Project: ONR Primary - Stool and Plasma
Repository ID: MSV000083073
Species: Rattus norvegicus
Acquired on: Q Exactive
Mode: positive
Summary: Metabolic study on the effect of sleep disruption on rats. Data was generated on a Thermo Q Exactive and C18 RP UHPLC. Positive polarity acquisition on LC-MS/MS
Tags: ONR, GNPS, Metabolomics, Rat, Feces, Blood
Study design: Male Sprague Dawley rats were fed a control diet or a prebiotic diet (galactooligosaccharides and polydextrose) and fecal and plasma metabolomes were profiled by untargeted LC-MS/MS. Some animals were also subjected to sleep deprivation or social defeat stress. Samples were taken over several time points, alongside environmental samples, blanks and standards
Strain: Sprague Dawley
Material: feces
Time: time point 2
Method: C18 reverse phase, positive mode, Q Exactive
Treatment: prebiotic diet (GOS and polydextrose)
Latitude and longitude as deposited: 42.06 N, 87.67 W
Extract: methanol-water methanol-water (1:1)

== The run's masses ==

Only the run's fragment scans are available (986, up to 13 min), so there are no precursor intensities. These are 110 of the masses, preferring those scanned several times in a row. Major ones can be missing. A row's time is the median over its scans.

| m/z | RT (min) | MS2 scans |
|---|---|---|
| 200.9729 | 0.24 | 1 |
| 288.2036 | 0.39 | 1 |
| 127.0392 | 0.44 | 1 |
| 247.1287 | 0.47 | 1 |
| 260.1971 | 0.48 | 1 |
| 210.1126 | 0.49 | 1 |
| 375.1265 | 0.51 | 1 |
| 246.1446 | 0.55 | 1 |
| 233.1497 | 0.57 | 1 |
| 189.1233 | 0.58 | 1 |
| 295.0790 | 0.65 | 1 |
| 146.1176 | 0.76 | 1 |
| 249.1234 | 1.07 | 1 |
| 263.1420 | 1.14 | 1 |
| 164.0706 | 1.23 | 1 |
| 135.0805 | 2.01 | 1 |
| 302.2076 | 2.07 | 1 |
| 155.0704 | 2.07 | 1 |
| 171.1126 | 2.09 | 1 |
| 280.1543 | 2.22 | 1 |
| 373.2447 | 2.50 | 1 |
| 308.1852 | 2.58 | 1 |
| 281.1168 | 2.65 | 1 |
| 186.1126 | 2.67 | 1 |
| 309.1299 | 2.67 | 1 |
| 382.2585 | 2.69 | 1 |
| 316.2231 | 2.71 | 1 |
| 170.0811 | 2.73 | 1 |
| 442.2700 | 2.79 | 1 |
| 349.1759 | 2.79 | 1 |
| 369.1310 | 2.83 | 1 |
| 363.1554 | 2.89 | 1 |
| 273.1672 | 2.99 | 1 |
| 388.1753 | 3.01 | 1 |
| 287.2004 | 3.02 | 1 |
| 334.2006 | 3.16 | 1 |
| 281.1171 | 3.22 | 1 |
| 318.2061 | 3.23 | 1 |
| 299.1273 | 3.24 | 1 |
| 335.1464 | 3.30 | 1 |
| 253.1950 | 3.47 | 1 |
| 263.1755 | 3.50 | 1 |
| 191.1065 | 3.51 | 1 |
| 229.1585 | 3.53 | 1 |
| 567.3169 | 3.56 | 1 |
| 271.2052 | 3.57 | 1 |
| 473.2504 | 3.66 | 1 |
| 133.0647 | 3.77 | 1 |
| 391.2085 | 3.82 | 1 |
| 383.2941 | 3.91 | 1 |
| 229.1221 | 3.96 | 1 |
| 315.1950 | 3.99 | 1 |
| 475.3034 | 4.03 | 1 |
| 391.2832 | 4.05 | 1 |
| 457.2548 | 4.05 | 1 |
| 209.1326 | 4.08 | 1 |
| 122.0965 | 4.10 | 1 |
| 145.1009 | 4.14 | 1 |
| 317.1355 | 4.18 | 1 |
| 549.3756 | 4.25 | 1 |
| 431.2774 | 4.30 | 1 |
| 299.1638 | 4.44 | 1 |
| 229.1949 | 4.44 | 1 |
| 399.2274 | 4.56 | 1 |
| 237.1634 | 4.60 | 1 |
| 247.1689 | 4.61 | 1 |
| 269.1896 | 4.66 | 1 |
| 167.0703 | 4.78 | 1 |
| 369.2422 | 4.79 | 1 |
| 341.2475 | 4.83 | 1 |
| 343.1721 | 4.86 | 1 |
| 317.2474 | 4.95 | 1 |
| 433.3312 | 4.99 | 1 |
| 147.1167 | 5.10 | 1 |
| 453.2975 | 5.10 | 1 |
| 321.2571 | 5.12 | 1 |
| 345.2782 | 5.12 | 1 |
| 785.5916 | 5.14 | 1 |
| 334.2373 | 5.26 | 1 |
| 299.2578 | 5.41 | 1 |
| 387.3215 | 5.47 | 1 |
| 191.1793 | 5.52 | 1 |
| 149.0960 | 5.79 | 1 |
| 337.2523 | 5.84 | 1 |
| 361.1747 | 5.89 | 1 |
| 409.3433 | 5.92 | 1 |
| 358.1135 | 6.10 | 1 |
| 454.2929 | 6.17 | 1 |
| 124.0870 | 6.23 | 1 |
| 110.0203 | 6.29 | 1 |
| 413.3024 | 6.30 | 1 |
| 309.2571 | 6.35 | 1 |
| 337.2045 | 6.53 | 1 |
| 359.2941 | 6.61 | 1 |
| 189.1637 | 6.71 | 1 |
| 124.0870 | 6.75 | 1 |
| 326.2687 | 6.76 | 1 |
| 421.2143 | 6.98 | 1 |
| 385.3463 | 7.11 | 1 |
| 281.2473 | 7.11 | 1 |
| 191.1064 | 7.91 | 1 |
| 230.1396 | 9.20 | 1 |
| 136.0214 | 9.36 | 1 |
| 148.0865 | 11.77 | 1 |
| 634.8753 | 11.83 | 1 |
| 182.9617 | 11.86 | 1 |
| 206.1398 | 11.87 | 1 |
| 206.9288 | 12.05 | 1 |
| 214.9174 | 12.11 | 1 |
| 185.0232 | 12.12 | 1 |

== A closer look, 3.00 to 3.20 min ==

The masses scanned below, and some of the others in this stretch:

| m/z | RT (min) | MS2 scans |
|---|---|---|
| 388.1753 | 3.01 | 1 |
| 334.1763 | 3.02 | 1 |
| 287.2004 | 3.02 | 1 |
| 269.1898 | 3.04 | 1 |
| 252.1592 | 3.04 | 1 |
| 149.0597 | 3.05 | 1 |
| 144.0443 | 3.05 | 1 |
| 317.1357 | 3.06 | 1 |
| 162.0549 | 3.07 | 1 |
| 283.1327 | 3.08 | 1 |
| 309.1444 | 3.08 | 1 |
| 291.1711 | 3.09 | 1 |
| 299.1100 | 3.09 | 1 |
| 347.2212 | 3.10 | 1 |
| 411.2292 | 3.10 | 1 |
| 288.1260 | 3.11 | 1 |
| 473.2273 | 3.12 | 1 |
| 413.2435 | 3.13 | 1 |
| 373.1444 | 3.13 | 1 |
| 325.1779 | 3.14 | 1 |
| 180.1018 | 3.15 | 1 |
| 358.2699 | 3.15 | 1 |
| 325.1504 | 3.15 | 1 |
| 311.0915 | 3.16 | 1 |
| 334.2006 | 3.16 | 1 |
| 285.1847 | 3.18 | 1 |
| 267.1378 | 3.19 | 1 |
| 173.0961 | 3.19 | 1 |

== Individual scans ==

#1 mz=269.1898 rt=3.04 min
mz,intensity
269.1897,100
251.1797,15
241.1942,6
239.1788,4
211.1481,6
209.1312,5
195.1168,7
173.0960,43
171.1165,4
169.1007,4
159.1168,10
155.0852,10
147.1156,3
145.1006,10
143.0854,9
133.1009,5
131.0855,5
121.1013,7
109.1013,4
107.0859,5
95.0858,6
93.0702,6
Composition C19H25O+; not identified further. Likely class: Steroids and steroid derivatives.
Peak formulas, by exact mass:
- 93.0702: C7H9+
- 95.0858: C7H11+
- 107.0859: C8H11+
- 109.1013: C8H13+
- 121.1013: C9H13+
- 131.0855: C10H11+
- 133.1009: C10H13+
- 143.0854: C11H11+
- 145.1006: C11H13+
- 155.0852: C12H11+
- 159.1168: C12H15+
- 169.1007: C13H13+
- 171.1165: C13H15+ loss of C6H10O
- 173.0960: C12H13O+ loss of C7H12
- 195.1168: C15H15+ loss of C4H10O
- 211.1481: C16H19+ loss of C3H6O
- 239.1788: C18H23+ loss of CH2O
- 251.1797: C19H23+ loss of H2O
- 269.1897: C19H25O+ (precursor)

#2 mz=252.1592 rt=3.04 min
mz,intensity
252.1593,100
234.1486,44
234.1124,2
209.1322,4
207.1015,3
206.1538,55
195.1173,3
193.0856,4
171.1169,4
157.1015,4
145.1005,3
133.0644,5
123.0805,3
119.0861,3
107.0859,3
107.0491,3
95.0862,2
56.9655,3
Likely formula C14H21NO3 ([M+H]+, ion C14H22NO3+).
Peak formulas, by exact mass:
- 95.0862: C7H11+
- 107.0491: C7H7O+
- 107.0859: C8H11+
- 119.0861: C9H11+
- 123.0805: C8H11O+
- 133.0644: C9H9O+
- 145.1005: C11H13+
- 157.1015: C12H13+
- 171.1169: C13H15+
- 193.0856: C11H13O3+ loss of C3H9N
- 206.1538: C13H20NO+ loss of CH2O2
- 207.1015: C12H15O3+ loss of C2H7N
- 234.1486: C14H20NO2+ loss of H2O
- 252.1593: C14H22NO3+ (precursor)
Ranked candidates for C14H21NO3 [M+H]+:
- CC(C)CC(NCCc1ccc(O)cc1)C(=O)O 0.10
- 8-(5-hydroxy-6-methyl-2-pyridinyl)octanoic acid, Cc1nc(CCCCCCCC(=O)O)ccc1O 0.06
- 2-[(2-hydroxy-2-phenylethyl)amino]-4-methylpentanoic acid, CC(C)CC(NCC(O)c1ccccc1)C(=O)O 0.05
- something else 0.79

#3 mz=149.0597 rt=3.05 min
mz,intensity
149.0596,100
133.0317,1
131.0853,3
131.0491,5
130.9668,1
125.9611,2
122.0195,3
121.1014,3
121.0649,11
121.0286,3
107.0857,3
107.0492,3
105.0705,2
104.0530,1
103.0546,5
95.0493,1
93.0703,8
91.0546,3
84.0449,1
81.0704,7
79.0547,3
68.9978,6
Composition C9H9O2+; not identified further.
Peak formulas, by exact mass:
- 68.9978: C3HO2+ loss of C6H8
- 79.0547: C6H7+ loss of C3H2O2
- 91.0546: C7H7+ loss of C2H2O2
- 93.0703: C7H9+ loss of C2O2
- 95.0493: C6H7O+ loss of C3H2O
- 103.0546: C8H7+ loss of CH2O2
- 105.0705: C8H9+ loss of CO2
- 107.0492: C7H7O+ loss of C2H2O
- 121.0286: C7H5O2+ loss of C2H4
- 121.0649: C8H9O+ loss of CO
- 131.0491: C9H7O+ loss of H2O
- 149.0596: C9H9O2+ (precursor)

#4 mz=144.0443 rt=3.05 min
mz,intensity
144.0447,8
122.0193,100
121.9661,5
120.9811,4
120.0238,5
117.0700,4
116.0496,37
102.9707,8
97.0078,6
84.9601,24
Tentative composition C9H6NO+. A better scan would help confirm this. Some main peaks are unassigned, so the spectrum may be mixed.

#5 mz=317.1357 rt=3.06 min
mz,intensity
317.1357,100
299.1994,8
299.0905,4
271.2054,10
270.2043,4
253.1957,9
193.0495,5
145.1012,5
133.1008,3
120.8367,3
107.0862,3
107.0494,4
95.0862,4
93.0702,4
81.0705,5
Tentative composition C16H22NaO5+. A better scan would help confirm this.

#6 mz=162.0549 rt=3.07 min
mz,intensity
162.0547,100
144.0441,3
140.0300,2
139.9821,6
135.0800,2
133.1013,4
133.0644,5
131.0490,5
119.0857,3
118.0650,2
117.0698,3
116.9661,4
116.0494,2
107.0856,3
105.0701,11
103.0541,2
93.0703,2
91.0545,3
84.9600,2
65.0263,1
Tentative composition C9H8NO2+.

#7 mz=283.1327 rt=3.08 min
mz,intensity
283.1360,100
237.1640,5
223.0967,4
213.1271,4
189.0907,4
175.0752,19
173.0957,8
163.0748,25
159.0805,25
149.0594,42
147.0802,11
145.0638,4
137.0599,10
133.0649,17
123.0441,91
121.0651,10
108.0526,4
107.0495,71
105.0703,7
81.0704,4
Tentative formulas, best first: C18H19O3+, score 0.86. Assuming C18H19O3+: peaks explained: 213.1271 C15H17O+, 189.0907 C12H13O2+, 175.0752 C11H11O2+, 173.0957 C12H13O+, 163.0748 C10H11O2+, 159.0805 C11H11O+, 149.0594 C9H9O2+, 147.0802 C10H11O+, 137.0599 C8H9O2+, 133.0649 C9H9O+, 123.0441 C7H7O2+, 121.0651 C8H9O+, 107.0495 C7H7O+, 105.0703 C8H9+, 81.0704 C6H9+. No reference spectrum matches.

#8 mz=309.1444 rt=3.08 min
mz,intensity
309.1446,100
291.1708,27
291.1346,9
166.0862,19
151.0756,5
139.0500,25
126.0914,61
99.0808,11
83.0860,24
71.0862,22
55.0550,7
Likely formula C15H20N2O5 ([M+H]+, ion C15H21N2O5+). A better scan would help confirm this.
Peak formulas, by exact mass:
- 55.0550: C4H7+
- 71.0862: C5H11+
- 83.0860: C6H11+
- 99.0808: C6H11O+
- 126.0914: C7H12NO+
- 139.0500: C6H7N2O2+
- 151.0756: C9H11O2+
- 166.0862: C9H12NO2+
- 291.1346: C15H19N2O4+ loss of H2O
- 309.1446: C15H21N2O5+ (precursor)

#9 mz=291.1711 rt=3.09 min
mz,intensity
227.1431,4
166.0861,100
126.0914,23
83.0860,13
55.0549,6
Tentative composition C19H24NaO+. This ion alone may not settle the call. Some main peaks are unassigned, so the spectrum may be mixed.

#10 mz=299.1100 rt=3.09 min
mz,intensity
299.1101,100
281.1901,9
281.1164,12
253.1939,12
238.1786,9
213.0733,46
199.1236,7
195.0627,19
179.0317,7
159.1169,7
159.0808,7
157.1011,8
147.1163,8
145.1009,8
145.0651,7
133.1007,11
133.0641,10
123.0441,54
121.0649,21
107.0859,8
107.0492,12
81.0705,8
[M+Na]+ of C12H20O7; best candidate, uncertain: 3R-[3R-(3R-Hydroxybutyryloxy)-butyryloxy)buteric acid, CC(O)CC(=O)OC(C)CC(=O)OC(C)CC(=O)O. A better scan would help confirm this.
Peak formulas, by exact mass:
- 81.0705: C6H9+
- 107.0492: C7H7O+
- 107.0859: C8H11+
- 121.0649: C8H9O+
- 123.0441: C7H7O2+
- 133.0641: C9H9O+
- 133.1007: C10H13+
- 145.0651: C10H9O+
- 145.1009: C11H13+
- 147.1163: C11H15+
- 157.1011: C12H13+
- 159.0808: C11H11O+
- 179.0317: C7H8NaO4+
- 195.0627: C8H12NaO4+
- 213.0733: C8H14NaO5+ loss of C4H6O2
- 299.1101: C12H20NaO7+ (precursor)
Ranked candidates for C12H20O7 [M+Na]+:
- 3R-[3R-(3R-Hydroxybutyryloxy)-butyryloxy)buteric acid, CC(O)CC(=O)OC(C)CC(=O)OC(C)CC(=O)O 0.52
- 2-[3-(4-hydroxybutanoyloxy)butanoyloxy]butanoic acid, CCC(OC(=O)CC(C)OC(=O)CCCO)C(=O)O 0.03
- something else 0.45

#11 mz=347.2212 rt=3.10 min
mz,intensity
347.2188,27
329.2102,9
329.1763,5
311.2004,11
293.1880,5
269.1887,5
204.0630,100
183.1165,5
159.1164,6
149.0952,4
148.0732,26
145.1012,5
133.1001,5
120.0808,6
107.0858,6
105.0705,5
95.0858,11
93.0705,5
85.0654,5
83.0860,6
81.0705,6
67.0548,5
Likely formula C21H30O4 ([M+H]+, ion C21H31O4+).

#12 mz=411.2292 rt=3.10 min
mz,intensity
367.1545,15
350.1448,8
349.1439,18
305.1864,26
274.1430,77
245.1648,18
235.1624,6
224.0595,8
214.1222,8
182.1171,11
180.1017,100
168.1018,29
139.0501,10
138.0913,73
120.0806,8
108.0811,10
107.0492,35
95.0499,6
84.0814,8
Likely formula C24H30N2O4 ([M+H]+, ion C24H31N2O4+). A better scan would help confirm this.
Peak formulas, by exact mass:
- 84.0814: C5H10N+
- 95.0499: C6H7O+
- 107.0492: C7H7O+
- 108.0811: C7H10N+
- 120.0806: C8H10N+
- 138.0913: C8H12NO+
- 139.0501: C6H7N2O2+
- 168.1018: C9H14NO2+
- 180.1017: C10H14NO2+
- 182.1171: C10H16NO2+
- 214.1222: C14H16NO+
- 245.1648: C15H21N2O+
- 274.1430: C16H20NO3+
- 305.1864: C17H25N2O3+

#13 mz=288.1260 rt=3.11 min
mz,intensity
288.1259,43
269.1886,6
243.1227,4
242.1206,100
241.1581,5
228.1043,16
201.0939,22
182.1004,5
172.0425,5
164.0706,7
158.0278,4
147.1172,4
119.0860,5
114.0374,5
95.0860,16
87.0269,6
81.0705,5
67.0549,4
Composition C13H22NO4S+; not identified further. Likely class: Carboxylic acids and derivatives.
Peak formulas, by exact mass:
- 67.0549: C5H7+
- 81.0705: C6H9+
- 87.0269: C4H7S+
- 95.0860: C7H11+
- 114.0374: C5H8NS+
- 119.0860: C9H11+
- 147.1172: C11H15+
- 158.0278: C6H8NO2S+
- 164.0706: C9H10NO2+
- 172.0425: C7H10NO2S+
- 182.1004: C10H16NS+
- 201.0939: C10H17O2S+ loss of C3H5NO2
- 242.1206: C12H20NO2S+ loss of CH2O2
- 288.1259: C13H22NO4S+ (precursor)

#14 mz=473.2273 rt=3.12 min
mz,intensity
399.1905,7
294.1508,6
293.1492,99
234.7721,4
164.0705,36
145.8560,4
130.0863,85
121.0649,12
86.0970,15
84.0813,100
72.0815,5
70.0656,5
Tentative formulas, best first: C25H33N2O7+, score 0.53. Assuming C25H33N2O7+: assigned ions: 399.1905 C22H27N2O5+, 293.1492 C15H21N2O4+, 164.0705 C9H10NO2+, 130.0863 C6H12NO2+, 121.0649 C8H9O+, 86.0970 C5H12N+, 84.0813 C5H10N+, 72.0815 C4H10N+, 70.0656 C4H8N+. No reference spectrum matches.

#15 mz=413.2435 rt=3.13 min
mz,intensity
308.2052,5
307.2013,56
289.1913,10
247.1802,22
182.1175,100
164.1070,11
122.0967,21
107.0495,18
Tentative composition C24H33N2O4+.
Peak formulas, by exact mass:
- 107.0495: C7H7O+
- 122.0967: C8H12N+
- 164.1070: C10H14NO+
- 182.1175: C10H16NO2+
- 247.1802: C15H23N2O+
- 289.1913: C17H25N2O2+
- 307.2013: C17H27N2O3+

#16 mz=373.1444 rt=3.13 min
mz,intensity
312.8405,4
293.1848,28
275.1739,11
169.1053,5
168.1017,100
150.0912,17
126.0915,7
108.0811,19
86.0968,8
By mass alone: 150.0912 C9H12NO+, 126.0915 C7H12NO+, 108.0811 C7H10N+, 86.0968 C5H12N+. Tentative formulas, best first: C12H25N2O11+, score 0.22. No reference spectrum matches.

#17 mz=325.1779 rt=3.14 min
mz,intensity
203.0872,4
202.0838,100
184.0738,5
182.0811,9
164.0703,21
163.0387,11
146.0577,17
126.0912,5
Composition C19H26NaO3+; not identified further. This ion alone may not settle the call. Some main peaks are unassigned, so the spectrum may be mixed.

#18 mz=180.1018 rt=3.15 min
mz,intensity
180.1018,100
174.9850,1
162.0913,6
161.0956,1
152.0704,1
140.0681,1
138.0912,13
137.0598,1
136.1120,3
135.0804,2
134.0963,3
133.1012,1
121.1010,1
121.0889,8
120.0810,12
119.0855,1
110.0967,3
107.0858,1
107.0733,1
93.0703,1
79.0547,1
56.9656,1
Composition C10H14NO2+; not identified further.
Peak formulas, by exact mass:
- 79.0547: C6H7+
- 93.0703: C7H9+ loss of C3H5NO2
- 107.0858: C8H11+ loss of C2H3NO2
- 110.0967: C7H12N+ loss of C3H2O2
- 119.0855: C9H11+ loss of CH3NO2
- 120.0810: C8H10N+ loss of C2H4O2
- 121.0889: C8H11N+•
- 121.1010: C9H13+ loss of CHNO2
- 134.0963: C9H12N+ loss of CH2O2
- 135.0804: C9H11O+ loss of CH3NO
- 136.1120: C9H14N+ loss of CO2
- 137.0598: C8H9O2+ loss of C2H5N
- 138.0912: C8H12NO+ loss of C2H2O
- 152.0704: C8H10NO2+ loss of C2H4
- 162.0913: C10H12NO+ loss of H2O
- 180.1018: C10H14NO2+ (precursor)

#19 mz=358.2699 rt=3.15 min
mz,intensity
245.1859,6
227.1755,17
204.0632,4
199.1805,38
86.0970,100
Likely formula C18H35N3O4 ([M+H]+, ion C18H36N3O4+).
Peak formulas, by exact mass:
- 86.0970: C5H12N+
- 199.1805: C11H23N2O+
- 227.1755: C12H23N2O2+
- 245.1859: C12H25N2O3+
Ranked candidates for C18H35N3O4 [M+H]+:
- Leu-leu-leu, CC(C)CC(N)C(=O)NC(CC(C)C)C(=O)NC(CC(C)C)C(=O)O 0.15
- Ile-Ile-Ile, CCC(C)C(N)C(=O)NC(C(=O)NC(C(=O)O)C(C)CC)C(C)CC 0.04
- something else 0.81

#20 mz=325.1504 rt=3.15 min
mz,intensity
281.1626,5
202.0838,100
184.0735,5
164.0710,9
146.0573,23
Likely formula C17H22N2O3 ([M+Na]+, ion C17H22N2NaO3+).
Peak formulas, by exact mass:
- 146.0573: C7H9NNaO+
- 164.0710: C9H10NO2+
- 202.0838: C10H13NNaO2+
- 281.1626: C16H22N2NaO+ loss of CO2

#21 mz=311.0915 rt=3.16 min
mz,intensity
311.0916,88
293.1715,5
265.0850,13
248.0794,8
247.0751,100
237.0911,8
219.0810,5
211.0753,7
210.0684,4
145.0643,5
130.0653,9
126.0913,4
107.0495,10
Likely formula C18H14O5 ([M+H]+, ion C18H15O5+).
Peak formulas, by exact mass:
- 107.0495: C7H7O+
- 145.0643: C10H9O+
- 211.0753: C14H11O2+
- 219.0810: C16H11O+ loss of C2H4O4
- 237.0911: C16H13O2+ loss of C2H2O3
- 247.0751: C17H11O2+ loss of CH2O2 + H2O
- 311.0916: C18H15O5+ (precursor)

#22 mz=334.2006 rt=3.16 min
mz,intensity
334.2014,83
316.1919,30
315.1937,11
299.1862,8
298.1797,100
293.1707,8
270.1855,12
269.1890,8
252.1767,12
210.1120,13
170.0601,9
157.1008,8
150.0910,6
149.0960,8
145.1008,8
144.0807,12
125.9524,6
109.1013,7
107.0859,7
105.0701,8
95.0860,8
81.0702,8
Likely formula C19H27NO4 ([M+H]+, ion C19H28NO4+).
Peak formulas, by exact mass:
- 81.0702: C6H9+
- 95.0860: C7H11+
- 105.0701: C8H9+
- 107.0859: C8H11+
- 109.1013: C8H13+
- 144.0807: C10H10N+
- 145.1008: C11H13+
- 149.0960: C10H13O+
- 150.0910: C9H12NO+
- 157.1008: C12H13+
- 170.0601: C11H8NO+
- 210.1120: C11H16NO3+
- 270.1855: C18H24NO+ loss of CH2O2 + H2O
- 298.1797: C19H24NO2+ loss of 2 H2O
- 316.1919: C19H26NO3+ loss of H2O
- 334.2014: C19H28NO4+ (precursor)
Ranked candidates for C19H27NO4 [M+H]+:
- Drotebanol, COc1ccc2c(c1OC)C13CCN(C)C(C2)C1(O)CCC(O)C3 0.31
- something else 0.69

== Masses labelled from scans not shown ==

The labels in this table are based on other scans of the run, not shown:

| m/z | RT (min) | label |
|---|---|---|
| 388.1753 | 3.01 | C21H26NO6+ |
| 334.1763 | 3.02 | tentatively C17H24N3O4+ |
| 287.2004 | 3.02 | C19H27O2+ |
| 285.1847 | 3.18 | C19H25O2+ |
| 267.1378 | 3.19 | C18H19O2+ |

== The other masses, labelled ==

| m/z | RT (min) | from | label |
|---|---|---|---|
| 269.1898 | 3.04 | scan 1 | C19H25O+ |
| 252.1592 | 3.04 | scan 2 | probably C14H21NO3 [M+H]+ |
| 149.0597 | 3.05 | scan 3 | C9H9O2+ |
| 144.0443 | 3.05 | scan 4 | tentatively C9H6NO+ (the spectrum may be mixed) |
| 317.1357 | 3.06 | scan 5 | tentatively C16H22NaO5+ |
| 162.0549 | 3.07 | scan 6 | tentatively C9H8NO2+ |
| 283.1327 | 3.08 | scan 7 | unknown |
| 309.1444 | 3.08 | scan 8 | probably C15H20N2O5 [M+H]+ |
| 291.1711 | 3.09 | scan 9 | tentatively C19H24NaO+ (the spectrum may be mixed) |
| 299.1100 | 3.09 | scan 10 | tentatively 3R-[3R-(3R-Hydroxybutyryloxy)-butyryloxy)buteric acid, C12H20O7 [M+Na]+ |
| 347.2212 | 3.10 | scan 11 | probably C21H30O4 [M+H]+ |
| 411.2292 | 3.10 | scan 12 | probably C24H30N2O4 [M+H]+ |
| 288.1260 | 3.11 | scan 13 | C13H22NO4S+ |
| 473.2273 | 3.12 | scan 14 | unknown |
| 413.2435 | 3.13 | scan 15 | tentatively C24H33N2O4+ |
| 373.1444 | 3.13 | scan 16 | unknown |
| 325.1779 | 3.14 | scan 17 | probably C19H26NaO3+ (the spectrum may be mixed) |
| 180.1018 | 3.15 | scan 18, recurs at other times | C10H14NO2+ (perhaps background, or a peak's tail) |
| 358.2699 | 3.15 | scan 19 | probably C18H35N3O4 [M+H]+ |
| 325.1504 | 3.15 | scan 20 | probably C17H22N2O3 [M+Na]+ |
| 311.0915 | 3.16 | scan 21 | probably C18H14O5 [M+H]+ |
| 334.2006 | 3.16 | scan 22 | probably C19H27NO4 [M+H]+ |
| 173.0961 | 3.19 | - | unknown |